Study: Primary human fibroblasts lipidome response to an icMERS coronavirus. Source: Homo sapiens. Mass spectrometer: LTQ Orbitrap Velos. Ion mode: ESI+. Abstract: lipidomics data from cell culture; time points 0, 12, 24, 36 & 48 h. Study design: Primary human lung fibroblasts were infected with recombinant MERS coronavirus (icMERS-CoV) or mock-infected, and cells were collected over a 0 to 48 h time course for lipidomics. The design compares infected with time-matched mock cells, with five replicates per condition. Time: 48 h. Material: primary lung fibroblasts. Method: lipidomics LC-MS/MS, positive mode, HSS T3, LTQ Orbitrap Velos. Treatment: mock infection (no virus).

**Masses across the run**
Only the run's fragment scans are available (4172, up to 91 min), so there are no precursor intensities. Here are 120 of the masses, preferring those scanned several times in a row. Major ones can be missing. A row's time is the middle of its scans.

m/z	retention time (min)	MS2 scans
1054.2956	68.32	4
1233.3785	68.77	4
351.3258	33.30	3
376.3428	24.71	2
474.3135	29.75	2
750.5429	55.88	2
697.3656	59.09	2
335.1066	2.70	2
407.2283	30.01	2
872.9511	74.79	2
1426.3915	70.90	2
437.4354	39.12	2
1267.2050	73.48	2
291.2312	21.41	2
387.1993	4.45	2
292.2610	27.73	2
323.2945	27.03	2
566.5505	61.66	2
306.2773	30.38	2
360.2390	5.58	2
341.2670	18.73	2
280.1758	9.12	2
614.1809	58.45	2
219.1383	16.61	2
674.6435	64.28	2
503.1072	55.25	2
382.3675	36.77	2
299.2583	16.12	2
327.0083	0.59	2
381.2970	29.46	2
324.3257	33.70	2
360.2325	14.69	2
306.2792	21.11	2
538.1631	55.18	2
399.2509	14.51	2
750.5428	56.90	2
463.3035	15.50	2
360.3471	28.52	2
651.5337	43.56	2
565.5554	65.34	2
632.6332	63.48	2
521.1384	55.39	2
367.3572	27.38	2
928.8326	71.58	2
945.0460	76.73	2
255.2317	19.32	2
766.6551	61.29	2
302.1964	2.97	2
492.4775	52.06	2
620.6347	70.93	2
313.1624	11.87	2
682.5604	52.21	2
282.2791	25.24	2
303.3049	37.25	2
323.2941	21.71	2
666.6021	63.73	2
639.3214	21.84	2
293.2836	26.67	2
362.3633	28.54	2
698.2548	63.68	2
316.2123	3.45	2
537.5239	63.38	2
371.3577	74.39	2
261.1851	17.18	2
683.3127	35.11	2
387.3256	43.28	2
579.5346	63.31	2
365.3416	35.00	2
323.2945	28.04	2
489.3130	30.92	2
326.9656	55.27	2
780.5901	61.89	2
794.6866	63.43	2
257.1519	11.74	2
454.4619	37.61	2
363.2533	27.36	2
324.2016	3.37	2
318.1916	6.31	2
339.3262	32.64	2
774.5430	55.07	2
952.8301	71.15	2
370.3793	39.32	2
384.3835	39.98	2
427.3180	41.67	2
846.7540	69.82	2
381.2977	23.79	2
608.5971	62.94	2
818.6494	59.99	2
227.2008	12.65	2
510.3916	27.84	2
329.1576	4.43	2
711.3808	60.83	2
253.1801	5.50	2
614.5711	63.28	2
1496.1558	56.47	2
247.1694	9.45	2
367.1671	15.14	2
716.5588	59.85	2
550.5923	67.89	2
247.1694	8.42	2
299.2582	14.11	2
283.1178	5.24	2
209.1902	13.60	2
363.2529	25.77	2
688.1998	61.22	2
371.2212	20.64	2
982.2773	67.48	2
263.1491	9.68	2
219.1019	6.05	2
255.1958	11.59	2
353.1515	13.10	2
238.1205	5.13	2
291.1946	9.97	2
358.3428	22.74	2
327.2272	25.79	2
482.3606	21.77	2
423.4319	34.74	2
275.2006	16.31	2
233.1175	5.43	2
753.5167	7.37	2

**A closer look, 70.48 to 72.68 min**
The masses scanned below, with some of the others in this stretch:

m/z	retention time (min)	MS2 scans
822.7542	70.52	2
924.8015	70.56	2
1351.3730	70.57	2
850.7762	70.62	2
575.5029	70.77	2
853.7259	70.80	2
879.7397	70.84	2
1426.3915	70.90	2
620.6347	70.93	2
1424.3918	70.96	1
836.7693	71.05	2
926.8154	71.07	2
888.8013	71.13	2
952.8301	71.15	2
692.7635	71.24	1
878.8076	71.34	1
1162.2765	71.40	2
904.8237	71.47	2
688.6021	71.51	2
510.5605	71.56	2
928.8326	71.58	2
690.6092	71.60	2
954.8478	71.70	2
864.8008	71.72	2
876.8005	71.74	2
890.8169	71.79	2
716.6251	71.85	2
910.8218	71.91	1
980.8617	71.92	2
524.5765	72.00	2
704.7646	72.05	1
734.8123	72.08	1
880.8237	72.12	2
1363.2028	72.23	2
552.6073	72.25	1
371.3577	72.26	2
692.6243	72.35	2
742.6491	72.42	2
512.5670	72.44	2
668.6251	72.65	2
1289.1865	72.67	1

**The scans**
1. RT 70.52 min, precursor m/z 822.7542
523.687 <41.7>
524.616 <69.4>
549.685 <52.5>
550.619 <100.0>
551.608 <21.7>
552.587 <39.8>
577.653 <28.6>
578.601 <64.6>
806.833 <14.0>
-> Ion formula probably C51H100NO6+.

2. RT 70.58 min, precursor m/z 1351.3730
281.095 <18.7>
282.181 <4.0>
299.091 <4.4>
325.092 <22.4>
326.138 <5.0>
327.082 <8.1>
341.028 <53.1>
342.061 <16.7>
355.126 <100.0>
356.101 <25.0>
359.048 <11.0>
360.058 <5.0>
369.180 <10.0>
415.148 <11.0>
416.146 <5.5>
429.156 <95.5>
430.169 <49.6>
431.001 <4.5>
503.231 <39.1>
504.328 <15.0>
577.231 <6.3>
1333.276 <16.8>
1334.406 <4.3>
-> Reads as siloxane background ion. A better scan would help confirm this. Confidence 0.93.

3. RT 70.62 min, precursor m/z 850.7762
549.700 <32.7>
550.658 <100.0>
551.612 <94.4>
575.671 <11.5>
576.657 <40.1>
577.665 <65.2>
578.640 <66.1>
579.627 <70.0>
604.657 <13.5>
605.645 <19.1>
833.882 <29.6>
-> Ion formula probably C53H102NO6+. The selected precursor is its M+2 isotope peak.

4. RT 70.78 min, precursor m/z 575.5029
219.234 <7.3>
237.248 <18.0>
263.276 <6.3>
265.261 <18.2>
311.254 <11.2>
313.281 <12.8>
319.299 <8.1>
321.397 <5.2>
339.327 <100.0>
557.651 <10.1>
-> Ion formula probably C37H67O4+. Confidence 0.59.

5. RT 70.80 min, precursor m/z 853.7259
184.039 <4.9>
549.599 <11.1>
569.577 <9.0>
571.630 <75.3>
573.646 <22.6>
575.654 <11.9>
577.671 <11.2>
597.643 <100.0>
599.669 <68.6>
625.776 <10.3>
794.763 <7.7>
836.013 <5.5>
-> Ion formula probably C53H98NaO6+. A better scan would help confirm this.

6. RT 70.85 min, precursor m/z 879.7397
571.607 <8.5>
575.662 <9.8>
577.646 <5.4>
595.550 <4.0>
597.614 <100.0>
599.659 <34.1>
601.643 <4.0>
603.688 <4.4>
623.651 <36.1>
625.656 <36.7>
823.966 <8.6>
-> The ion is C55H100NaO6+. A better scan would help confirm this.

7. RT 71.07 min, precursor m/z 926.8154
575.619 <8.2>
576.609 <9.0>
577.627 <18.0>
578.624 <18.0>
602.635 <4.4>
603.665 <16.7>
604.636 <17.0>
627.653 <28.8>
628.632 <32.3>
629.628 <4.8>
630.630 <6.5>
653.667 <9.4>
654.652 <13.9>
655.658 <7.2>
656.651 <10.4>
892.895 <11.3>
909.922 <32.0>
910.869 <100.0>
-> Ion formula probably C59H108NO6+.

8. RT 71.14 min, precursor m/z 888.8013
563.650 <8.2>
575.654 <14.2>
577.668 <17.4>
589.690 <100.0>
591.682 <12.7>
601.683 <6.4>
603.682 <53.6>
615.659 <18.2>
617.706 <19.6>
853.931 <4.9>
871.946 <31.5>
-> Ion formula probably C56H106NO6+.

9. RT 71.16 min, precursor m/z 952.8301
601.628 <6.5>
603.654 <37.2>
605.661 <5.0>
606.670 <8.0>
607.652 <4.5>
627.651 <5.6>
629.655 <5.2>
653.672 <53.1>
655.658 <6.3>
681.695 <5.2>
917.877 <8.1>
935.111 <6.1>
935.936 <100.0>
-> The ion is C61H110NO6+. A better scan would help confirm this. Some main peaks are unassigned, so the spectrum may be mixed.

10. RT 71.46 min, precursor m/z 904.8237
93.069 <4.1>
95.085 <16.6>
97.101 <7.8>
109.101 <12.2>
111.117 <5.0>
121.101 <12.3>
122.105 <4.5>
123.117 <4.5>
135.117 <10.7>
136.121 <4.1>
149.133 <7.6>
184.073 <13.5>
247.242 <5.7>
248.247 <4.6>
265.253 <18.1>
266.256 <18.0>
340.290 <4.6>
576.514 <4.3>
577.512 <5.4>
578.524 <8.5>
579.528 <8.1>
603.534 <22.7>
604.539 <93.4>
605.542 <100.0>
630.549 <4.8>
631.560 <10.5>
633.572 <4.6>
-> The ion is C57H108NO6+. The selected precursor is its M+2 isotope peak.

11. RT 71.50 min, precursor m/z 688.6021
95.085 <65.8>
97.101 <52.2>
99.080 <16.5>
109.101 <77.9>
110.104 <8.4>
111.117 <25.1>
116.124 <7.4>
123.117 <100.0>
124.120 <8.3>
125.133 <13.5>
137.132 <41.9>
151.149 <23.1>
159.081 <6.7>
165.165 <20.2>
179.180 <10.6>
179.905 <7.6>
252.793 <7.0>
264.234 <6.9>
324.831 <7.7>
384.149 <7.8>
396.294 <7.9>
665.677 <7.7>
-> Fragments: 123.117 C9H15+, 109.101 C8H13+. Ion formula probably C47H78NO2+. Confidence 0.51.

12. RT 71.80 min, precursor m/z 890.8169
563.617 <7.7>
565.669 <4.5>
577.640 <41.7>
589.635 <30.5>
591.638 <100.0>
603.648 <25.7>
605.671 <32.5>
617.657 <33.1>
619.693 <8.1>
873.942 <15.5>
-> Ion formula probably C56H108NO6+. A better scan would help confirm this.

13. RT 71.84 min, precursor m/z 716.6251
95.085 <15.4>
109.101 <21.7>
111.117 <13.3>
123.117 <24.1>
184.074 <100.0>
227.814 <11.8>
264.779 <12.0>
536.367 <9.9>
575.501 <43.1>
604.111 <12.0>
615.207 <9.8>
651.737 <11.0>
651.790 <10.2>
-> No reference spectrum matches. No confident formula. Low-mass fragments fit 123.117 C9H15+, 111.117 C8H15+, 109.101 C8H13+, 95.085 C7H11+.

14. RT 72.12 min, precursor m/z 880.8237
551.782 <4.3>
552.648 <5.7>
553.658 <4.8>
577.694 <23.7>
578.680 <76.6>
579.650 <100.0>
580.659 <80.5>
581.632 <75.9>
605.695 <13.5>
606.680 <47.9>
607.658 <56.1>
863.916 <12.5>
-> Ion formula probably C55H108NO6+. The selected precursor is its M+2 isotope peak.

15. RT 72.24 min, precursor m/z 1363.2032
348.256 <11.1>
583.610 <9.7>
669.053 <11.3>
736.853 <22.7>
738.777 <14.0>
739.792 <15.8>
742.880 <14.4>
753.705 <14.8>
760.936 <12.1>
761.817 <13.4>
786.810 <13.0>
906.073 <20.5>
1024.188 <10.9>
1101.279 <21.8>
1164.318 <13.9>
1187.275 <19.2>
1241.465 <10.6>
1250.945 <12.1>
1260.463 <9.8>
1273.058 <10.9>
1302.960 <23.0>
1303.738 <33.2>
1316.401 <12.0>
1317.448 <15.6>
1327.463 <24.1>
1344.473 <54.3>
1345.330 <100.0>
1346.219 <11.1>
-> Ion formula probably C94H156NO4+. This ion alone may not settle the call.

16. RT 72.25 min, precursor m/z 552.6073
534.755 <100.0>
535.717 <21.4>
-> Ion formula probably C37H78NO+.

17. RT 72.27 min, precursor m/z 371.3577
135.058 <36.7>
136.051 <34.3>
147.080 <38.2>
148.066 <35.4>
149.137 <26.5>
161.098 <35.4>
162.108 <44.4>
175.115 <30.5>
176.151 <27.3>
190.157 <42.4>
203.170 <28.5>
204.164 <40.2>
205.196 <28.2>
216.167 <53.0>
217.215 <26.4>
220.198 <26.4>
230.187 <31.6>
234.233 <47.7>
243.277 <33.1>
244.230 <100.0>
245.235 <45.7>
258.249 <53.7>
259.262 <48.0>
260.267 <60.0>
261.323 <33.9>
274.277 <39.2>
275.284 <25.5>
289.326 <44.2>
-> Ion formula probably C27H45+. The selected precursor is its M+2 isotope peak.

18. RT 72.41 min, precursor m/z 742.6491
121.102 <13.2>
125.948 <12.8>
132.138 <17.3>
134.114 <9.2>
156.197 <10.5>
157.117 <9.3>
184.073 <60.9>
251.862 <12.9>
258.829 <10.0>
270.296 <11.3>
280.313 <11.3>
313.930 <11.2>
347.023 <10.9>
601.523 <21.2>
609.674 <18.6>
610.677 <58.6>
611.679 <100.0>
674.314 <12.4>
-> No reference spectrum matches. No confident formula. Low-mass fragments fit 132.138 C7H18NO+, 121.102 C9H13+.

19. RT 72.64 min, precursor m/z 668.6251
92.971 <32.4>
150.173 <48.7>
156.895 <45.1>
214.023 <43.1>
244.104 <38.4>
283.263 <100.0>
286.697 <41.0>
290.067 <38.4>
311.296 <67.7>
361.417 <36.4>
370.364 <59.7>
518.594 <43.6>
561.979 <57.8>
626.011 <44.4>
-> Ion formula probably C45H80NO2+. The selected precursor is its M+2 isotope peak.

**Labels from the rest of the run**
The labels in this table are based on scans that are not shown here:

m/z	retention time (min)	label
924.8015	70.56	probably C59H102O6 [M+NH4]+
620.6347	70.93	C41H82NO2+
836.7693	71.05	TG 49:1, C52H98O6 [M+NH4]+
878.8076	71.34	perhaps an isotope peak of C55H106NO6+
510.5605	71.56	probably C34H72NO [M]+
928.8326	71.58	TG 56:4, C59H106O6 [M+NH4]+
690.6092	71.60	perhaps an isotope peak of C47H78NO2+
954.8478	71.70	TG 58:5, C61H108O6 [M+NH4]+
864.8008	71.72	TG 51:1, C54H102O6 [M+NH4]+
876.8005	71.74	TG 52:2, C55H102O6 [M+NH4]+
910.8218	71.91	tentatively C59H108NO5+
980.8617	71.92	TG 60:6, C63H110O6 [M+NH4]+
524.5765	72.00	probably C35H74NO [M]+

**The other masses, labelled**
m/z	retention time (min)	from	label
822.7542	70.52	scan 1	tentatively C51H100NO6+
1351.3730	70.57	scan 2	probably a siloxane background ion
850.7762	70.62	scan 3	perhaps an isotope peak of C53H102NO6+
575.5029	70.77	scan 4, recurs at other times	tentatively C37H67O4+ (perhaps background, or a peak's tail)
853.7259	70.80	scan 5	tentatively C53H98NaO6+
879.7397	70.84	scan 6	probably C55H100NaO6+
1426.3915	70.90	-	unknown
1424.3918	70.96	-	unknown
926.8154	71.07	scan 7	tentatively C59H108NO6+
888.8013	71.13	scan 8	tentatively C56H106NO6+
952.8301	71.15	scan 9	probably C61H110NO6+ (the spectrum may be mixed)
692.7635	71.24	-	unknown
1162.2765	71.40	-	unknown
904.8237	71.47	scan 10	perhaps an isotope peak of C57H108NO6+
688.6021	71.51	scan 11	tentatively C47H78NO2+
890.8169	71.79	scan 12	tentatively C56H108NO6+
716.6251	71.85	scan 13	unknown
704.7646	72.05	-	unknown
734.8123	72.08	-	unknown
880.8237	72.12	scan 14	perhaps an isotope peak of C55H108NO6+
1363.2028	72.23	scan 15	tentatively C94H156NO4+
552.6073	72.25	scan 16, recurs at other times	tentatively C37H78NO+ (perhaps background, or a peak's tail)
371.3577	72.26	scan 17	perhaps an isotope peak of C27H45+
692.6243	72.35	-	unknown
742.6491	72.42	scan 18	unknown
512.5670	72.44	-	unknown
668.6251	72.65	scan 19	perhaps an isotope peak of C45H80NO2+
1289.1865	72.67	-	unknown